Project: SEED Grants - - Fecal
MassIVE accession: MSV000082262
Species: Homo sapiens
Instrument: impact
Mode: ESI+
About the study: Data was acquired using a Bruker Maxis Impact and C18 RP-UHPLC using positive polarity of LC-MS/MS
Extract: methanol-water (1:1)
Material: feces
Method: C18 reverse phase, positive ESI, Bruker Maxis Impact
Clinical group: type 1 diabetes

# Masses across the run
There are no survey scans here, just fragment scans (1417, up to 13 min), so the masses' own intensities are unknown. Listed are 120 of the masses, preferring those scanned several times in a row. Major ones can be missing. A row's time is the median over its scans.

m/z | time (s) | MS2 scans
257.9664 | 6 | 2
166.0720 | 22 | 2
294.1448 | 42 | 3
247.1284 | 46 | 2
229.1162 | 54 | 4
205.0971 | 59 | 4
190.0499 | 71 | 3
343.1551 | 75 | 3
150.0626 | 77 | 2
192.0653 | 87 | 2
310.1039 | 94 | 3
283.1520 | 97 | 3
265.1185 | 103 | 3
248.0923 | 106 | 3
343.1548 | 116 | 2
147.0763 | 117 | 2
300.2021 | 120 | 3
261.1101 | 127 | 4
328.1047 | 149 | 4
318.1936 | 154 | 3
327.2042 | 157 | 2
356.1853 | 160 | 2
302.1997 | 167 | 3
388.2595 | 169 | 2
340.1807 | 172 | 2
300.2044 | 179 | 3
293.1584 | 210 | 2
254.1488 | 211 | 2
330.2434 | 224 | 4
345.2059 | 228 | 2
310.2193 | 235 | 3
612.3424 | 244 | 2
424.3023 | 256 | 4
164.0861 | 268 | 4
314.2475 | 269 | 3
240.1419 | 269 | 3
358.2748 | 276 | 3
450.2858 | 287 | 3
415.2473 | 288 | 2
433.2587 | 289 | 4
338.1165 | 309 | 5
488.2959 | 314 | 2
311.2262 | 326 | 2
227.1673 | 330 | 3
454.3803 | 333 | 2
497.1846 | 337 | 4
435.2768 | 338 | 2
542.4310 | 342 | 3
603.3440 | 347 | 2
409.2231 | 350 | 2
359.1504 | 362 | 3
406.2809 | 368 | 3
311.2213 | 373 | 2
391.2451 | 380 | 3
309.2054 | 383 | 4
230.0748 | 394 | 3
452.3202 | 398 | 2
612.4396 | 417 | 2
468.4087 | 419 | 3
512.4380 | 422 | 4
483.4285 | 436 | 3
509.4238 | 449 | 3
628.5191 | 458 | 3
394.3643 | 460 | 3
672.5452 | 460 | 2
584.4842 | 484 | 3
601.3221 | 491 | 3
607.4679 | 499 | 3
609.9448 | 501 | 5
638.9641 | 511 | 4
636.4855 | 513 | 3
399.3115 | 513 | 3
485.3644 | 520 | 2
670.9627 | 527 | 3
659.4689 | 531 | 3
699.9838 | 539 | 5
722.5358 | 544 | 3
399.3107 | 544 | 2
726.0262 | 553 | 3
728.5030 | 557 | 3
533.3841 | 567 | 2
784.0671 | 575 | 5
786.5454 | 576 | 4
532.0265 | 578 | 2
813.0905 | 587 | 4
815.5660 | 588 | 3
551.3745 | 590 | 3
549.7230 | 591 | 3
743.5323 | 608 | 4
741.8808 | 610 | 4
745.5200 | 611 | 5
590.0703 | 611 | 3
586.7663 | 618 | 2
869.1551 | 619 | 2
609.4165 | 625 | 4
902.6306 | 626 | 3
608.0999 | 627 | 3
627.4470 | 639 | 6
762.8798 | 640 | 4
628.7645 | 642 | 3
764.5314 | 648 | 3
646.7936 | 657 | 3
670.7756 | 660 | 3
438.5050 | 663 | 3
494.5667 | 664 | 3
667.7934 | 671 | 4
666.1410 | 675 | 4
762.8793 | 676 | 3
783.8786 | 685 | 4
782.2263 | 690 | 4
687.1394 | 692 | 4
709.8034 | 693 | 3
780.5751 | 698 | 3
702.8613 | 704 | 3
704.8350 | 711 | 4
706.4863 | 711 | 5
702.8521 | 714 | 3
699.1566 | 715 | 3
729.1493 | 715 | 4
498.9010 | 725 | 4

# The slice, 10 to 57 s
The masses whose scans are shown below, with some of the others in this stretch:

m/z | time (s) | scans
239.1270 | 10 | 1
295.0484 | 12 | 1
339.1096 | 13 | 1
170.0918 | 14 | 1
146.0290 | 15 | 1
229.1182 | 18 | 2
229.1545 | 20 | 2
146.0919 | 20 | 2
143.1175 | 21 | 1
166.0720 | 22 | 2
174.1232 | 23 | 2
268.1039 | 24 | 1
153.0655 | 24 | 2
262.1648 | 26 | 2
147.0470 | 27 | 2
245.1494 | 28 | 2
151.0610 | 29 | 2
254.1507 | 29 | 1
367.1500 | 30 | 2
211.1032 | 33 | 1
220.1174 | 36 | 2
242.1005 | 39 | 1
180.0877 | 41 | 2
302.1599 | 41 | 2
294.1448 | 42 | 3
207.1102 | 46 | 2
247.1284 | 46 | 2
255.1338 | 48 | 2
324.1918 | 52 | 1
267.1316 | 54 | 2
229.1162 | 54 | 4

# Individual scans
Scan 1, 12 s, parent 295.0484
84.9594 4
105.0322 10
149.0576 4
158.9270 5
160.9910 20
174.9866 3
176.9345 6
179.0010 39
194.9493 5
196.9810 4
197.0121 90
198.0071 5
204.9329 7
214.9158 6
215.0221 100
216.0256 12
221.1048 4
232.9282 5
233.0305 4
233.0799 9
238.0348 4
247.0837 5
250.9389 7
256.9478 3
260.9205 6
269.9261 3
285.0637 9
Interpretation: Reads as metal adduct ion. (p = 0.59)

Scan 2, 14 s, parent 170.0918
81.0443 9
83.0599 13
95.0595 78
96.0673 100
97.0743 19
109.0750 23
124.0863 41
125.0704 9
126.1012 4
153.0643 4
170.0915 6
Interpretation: [M+H]+ of C7H11N3O2, probably 3-methylhistidine, Cn1cncc1CC(N)C(=O)O. (p = 0.75). Likely class: Carboxylic acids and derivatives.
Structure candidates for C7H11N3O2 [M+H]+, most likely first: 3-methylhistidine, Cn1cncc1CC(N)C(=O)O, p=0.75; 1-Methyl-L-histidine, Cn1cnc(CC(N)C(=O)O)c1, p=0.05; something else, p=0.20
Annotated peaks: m/z 81.0443 C4H5N2+ (loss of C3H7NO2); m/z 83.0599 C4H7N2+ (loss of C3H5NO2); m/z 95.0595 C5H7N2+ (loss of C2H5NO2); m/z 97.0743 C5H9N2+ (loss of C2H3NO2); m/z 109.0750 C6H9N2+ (loss of CH3NO2); m/z 124.0863 C6H10N3+ (loss of CH2O2); m/z 125.0704 C6H9N2O+ (loss of CH3NO); m/z 153.0643 C7H9N2O2+ (loss of NH3); m/z 170.0915 C7H12N3O2+ (precursor)

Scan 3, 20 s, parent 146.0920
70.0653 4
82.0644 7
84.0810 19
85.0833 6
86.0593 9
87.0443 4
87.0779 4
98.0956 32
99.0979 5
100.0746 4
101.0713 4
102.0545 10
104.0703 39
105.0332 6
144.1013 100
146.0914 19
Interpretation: The ion is C5H12N3O2+. This scan alone may not settle the call. Much of the strong signal is not assigned to this ion.

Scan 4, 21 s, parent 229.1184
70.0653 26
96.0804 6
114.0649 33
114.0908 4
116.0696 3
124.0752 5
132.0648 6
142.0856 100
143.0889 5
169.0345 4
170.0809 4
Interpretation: C10H17N2O4+; most likely C10H16N2O4 as [M+H]+. No structure assigned. (p = 0.80). Likely class: Carboxylic acids and derivatives.
Annotated peaks: m/z 70.0653 C4H8N+ (loss of C6H9NO4); m/z 96.0804 C6H10N+ (loss of C4H7NO4); m/z 114.0908 C6H12NO+ (loss of C4H5NO3); m/z 124.0752 C7H10NO+ (loss of C3H7NO3); m/z 132.0648 C5H10NO3+ (loss of C5H7NO); m/z 142.0856 C7H12NO2+ (loss of C3H5NO2)

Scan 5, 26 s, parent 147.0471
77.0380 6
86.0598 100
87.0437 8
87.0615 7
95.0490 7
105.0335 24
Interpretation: Small ions: 87.0437 C4H7O2+, 86.0598 C4H8NO+.

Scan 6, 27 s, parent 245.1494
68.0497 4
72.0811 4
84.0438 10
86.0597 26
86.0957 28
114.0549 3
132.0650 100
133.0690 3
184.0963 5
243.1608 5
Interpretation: [M+H]+ of C11H20N2O4; a weak lead is CC(C)CC(N)C(=O)N1CC(O)CC1C(=O)O or something close to it. (p = 0.68). Likely class: Carboxylic acids and derivatives.
Annotated peaks: m/z 68.0497 C4H6N+ (loss of C7H15NO4); m/z 84.0438 C4H6NO+ (loss of C7H15NO3); m/z 86.0597 C4H8NO+ (loss of C7H13NO3); m/z 86.0957 C5H12N+ (loss of C6H9NO4); m/z 132.0650 C5H10NO3+ (loss of C6H11NO); m/z 184.0963 C9H14NO3+ (loss of C2H7NO)

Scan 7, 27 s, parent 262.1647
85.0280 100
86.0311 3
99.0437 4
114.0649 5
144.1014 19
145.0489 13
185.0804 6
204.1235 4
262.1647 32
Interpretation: Level 3: CAR 5:0;O | C12H23NO5 | [M+H]+.
Annotated peaks: m/z 85.0280 C4H5O2+ (loss of C8H19NO3); m/z 99.0437 C5H7O2+ (loss of C7H17NO3); m/z 144.1014 C7H14NO2+ (loss of C5H10O3); m/z 145.0489 C6H9O4+ (loss of C6H15NO); m/z 185.0804 C9H13O4+; m/z 262.1647 C12H24NO5+ (precursor)

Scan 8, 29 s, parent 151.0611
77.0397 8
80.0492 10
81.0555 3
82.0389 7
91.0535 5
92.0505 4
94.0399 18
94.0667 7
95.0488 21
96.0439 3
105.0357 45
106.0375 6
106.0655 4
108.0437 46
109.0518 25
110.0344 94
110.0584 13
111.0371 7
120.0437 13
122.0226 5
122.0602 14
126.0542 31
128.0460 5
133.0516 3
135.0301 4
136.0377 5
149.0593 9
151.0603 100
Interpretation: Best ion formula, uncertain: C6H7N4O+. This scan alone may not settle the call. (p = 0.80).
Annotated peaks: m/z 80.0492 C5H6N+ (loss of CHN3O); m/z 82.0389 C3H4N3+ (loss of C3H3NO); m/z 94.0399 C4H4N3+ (loss of C2H3NO); m/z 110.0344 C4H4N3O+ (loss of C2H3N); m/z 135.0301 C5H3N4O+ (loss of CH4); m/z 151.0603 C6H7N4O+ (precursor)

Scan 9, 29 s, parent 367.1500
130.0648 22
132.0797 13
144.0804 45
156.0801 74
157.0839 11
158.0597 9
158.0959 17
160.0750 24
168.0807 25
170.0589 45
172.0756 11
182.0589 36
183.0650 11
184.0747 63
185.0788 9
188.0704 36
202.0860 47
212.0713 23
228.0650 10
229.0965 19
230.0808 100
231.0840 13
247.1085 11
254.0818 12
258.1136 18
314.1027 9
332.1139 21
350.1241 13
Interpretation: Level 4: C17H22N2O7 | [M+H]+.
Annotated peaks: m/z 130.0648 C9H8N+; m/z 132.0797 C9H10N+; m/z 144.0804 C10H10N+; m/z 156.0801 C11H10N+; m/z 158.0597 C10H8NO+; m/z 158.0959 C11H12N+; m/z 160.0750 C10H10NO+; m/z 168.0807 C12H10N+ (loss of C5H13NO7); m/z 170.0589 C11H8NO+ (loss of C6H15NO6); m/z 172.0756 C11H10NO+ (loss of C6H13NO6); m/z 182.0589 C12H8NO+; m/z 184.0747 C12H10NO+ (loss of C5H13NO6); m/z 188.0704 C11H10NO2+ (loss of C6H13NO5); m/z 202.0860 C12H12NO2+ (loss of C5H11NO5); m/z 229.0965 C13H13N2O2+ (loss of C4H10O5); m/z 230.0808 C13H12NO3+ (loss of C4H11NO4); m/z 247.1085 C13H15N2O3+ (loss of C4H8O4); m/z 254.0818 C15H12NO3+; m/z 258.1136 C15H16NO3+ (loss of C2H7NO4); m/z 314.1027 C17H16NO5+ (loss of 2 H2O + NH3); m/z 332.1139 C17H18NO6+ (loss of H2O + NH3); m/z 350.1241 C17H20NO7+ (loss of NH3)

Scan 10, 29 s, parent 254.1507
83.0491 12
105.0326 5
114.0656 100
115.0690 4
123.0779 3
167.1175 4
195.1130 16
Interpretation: Candidate ion formulas, none certain: C12H20N3O3+ 0.51. Top candidate: [M+H]+ of C12H19N3O3. If C12H20N3O3+: assigned ions: 195.1130 C10H15N2O2+, 114.0656 C4H8N3O+, 105.0326 C7H5O+, 83.0491 C5H7O+.

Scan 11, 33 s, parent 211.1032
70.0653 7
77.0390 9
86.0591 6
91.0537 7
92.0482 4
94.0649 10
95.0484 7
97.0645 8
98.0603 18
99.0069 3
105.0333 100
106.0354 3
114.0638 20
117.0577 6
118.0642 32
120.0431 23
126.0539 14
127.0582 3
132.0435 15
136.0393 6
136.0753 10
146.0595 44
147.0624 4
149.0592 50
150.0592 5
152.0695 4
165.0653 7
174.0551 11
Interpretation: Small ions: 86.0591 C4H8NO+, 70.0653 C4H8N+.

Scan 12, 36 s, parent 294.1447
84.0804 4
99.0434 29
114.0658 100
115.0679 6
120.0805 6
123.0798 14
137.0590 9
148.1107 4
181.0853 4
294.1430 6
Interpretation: Candidate ion formulas, none certain: C14H20N3O4+ 0.41.

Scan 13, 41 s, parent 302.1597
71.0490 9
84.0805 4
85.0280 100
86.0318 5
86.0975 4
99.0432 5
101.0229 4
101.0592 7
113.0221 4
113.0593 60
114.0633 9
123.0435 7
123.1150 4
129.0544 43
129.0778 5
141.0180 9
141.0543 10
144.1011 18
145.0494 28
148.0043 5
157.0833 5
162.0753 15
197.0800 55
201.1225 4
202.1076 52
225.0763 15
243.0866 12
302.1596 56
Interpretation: CAR 7:2;O2, C14H23NO6, [M+H]+; acylcarnitine by its class-specific fragments. Only the carbons, unsaturation and extra oxygens of the chain are known.
Annotated peaks: m/z 71.0490 C4H7O+; m/z 84.0805 C5H10N+; m/z 85.0280 C4H5O2+; m/z 86.0975 C5H12N+; m/z 99.0432 C5H7O2+; m/z 101.0592 C5H9O2+; m/z 113.0221 C5H5O3+ (loss of C9H19NO3); m/z 113.0593 C6H9O2+ (loss of C8H15NO4); m/z 123.0435 C7H7O2+ (loss of C7H17NO4); m/z 123.1150 C9H15+ (loss of C5H9NO6); m/z 129.0544 C6H9O3+ (loss of C8H15NO3); m/z 141.0180 C6H5O4+ (loss of C8H19NO2); m/z 141.0543 C7H9O3+ (loss of C7H15NO3); m/z 144.1011 C7H14NO2+ (loss of C7H10O4); m/z 145.0494 C6H9O4+ (loss of C8H15NO2); m/z 162.0753 C6H12NO4+ (loss of C8H12O2); m/z 197.0800 C10H13O4+ (loss of C4H11NO2); m/z 202.1076 C9H16NO4+ (loss of C5H8O2); m/z 225.0763 C11H13O5+; m/z 243.0866 C11H15O6+ (loss of C3H9N); m/z 302.1596 C14H24NO6+ (precursor)

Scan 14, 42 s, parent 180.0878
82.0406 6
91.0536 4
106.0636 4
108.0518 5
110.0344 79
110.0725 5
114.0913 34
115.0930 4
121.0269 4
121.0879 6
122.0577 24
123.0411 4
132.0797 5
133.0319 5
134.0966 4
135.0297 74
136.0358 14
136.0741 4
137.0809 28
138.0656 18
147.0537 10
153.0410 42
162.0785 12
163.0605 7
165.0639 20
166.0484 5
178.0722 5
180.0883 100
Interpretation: C7H10N5O+; most likely C7H9N5O as [M+H]+. No structure assigned. (p = 0.97). Likely class: Imidazopyrimidines.
Structure candidates for C7H9N5O [M+H]+, most likely first: CN(C)c1nc2nc[nH]c2c(=O)[nH]1, p=0.32; something else, p=0.68
Annotated peaks: m/z 82.0406 C3H4N3+ (loss of C4H6N2O); m/z 110.0344 C4H4N3O+ (loss of C3H6N2); m/z 135.0297 C5H3N4O+ (loss of C2H7N); m/z 137.0809 C6H9N4+ (loss of HNCO); m/z 138.0656 C6H8N3O+ (loss of CH2N2); m/z 162.0785 C7H8N5+ (loss of H2O); m/z 163.0605 C7H7N4O+ (loss of NH3); m/z 180.0883 C7H10N5O+ (precursor)

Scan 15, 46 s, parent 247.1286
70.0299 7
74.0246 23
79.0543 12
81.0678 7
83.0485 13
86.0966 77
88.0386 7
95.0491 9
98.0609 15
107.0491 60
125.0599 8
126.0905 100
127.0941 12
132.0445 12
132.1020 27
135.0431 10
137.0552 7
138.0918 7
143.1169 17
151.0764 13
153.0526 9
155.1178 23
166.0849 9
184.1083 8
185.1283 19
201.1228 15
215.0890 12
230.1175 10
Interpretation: C10H19N2O5+; most likely C10H18N2O5 as [M+H]+. No structure assigned. (p = 0.95).
Annotated peaks: m/z 70.0299 C3H4NO+ (loss of C7H15NO4); m/z 74.0246 C2H4NO2+ (loss of C8H15NO3); m/z 79.0543 C6H7+ (loss of C4H12N2O5); m/z 83.0485 C5H7O+ (loss of C5H12N2O4); m/z 86.0966 C5H12N+ (loss of C5H7NO5); m/z 88.0386 C3H6NO2+ (loss of C7H13NO3); m/z 95.0491 C6H7O+ (loss of C4H12N2O4); m/z 98.0609 C5H8NO+ (loss of C5H11NO4); m/z 107.0491 C7H7O+; m/z 125.0599 C7H9O2+ (loss of C3H10N2O3); m/z 126.0905 C7H12NO+ (loss of C3H7NO4); m/z 132.0445 C8H6NO+; m/z 132.1020 C6H14NO2+ (loss of C4H5NO3); m/z 135.0431 C8H7O2+; m/z 137.0552 C3H9N2O4+ (loss of C7H10O); m/z 138.0918 C8H12NO+ (loss of C2H7NO4); m/z 143.1169 C7H15N2O+ (loss of C3H4O4); m/z 151.0764 C9H11O2+; m/z 153.0526 C8H9O3+; m/z 155.1178 C8H15N2O+ (loss of C2H4O4); m/z 166.0849 C9H12NO2+; m/z 185.1283 C9H17N2O2+ (loss of CH2O3); m/z 201.1228 C9H17N2O3+ (loss of CH2O2)

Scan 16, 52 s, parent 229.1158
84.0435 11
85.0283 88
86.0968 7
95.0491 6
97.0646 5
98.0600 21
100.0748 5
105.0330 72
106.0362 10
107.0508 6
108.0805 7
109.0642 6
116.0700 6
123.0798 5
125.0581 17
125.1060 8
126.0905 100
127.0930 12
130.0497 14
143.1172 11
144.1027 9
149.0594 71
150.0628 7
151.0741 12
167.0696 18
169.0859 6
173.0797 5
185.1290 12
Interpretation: Small ions: 116.0700 C5H10NO2+, 86.0968 C5H12N+. Candidate ion formulas, none certain: C10H17N2O4+ 0.10.

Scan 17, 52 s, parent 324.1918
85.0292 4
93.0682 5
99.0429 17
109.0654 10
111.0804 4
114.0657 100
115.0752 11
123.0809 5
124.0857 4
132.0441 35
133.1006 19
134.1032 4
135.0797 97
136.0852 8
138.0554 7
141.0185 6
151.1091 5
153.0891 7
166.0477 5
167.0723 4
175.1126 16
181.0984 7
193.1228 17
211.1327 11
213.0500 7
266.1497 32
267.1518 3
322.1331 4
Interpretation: Candidate ion formulas, none certain: C16H26N3O4+ 0.41.

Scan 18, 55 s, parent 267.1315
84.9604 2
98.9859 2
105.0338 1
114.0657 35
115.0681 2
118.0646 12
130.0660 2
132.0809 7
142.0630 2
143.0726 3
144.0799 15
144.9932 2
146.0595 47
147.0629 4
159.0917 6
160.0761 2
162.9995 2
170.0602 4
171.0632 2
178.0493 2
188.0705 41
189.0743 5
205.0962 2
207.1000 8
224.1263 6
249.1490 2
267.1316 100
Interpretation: Neutral losses: HNCO to 224.1263. Small ions: 132.0809 C9H10N+. Candidate ion formulas, none certain: C13H19N2O4+ 0.47.

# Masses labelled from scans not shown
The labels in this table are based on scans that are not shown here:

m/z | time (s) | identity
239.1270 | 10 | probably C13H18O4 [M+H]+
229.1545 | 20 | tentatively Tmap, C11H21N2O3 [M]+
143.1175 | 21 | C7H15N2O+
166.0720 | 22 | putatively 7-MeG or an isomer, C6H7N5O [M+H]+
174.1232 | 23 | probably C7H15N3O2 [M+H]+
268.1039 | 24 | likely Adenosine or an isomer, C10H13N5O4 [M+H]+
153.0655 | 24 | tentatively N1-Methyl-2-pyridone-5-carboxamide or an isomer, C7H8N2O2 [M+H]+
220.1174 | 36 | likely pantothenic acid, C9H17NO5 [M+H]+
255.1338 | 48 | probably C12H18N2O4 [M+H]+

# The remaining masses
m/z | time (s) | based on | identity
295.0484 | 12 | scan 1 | probably a metal adduct ion
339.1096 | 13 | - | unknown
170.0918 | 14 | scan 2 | likely 3-methylhistidine, C7H11N3O2 [M+H]+
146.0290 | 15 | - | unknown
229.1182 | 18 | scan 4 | probably C10H16N2O4 [M+H]+
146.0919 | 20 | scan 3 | probably C5H12N3O2+ (the spectrum may be mixed)
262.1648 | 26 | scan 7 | CAR 5:0;O, C12H23NO5 [M+H]+
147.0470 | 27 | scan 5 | unknown
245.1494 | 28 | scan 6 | tentatively CC(C)CC(N)C(=O)N1CC(O)CC1C(=O)O or an isomer, C11H20N2O4 [M+H]+
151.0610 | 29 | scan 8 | tentatively C6H7N4O+
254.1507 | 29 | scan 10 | unknown
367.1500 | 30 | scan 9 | probably C17H22N2O7 [M+H]+
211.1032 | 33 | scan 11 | unknown
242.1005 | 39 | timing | probably [M+Na]+ of the molecule that gives 220.1174 (likely pantothenic acid)
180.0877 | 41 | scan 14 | probably C7H9N5O [M+H]+
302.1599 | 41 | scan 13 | CAR 7:2;O2, C14H23NO6 [M+H]+
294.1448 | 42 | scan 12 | unknown
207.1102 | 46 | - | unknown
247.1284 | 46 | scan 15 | probably C10H18N2O5 [M+H]+
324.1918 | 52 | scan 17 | unknown
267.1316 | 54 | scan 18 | unknown
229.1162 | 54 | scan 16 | unknown

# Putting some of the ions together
- At 36 s, 2 masses probably come from one molecule, likely pantothenic acid (C9H17NO5): 220.1174 [M+H]+ and 242.1005 [M+Na]+.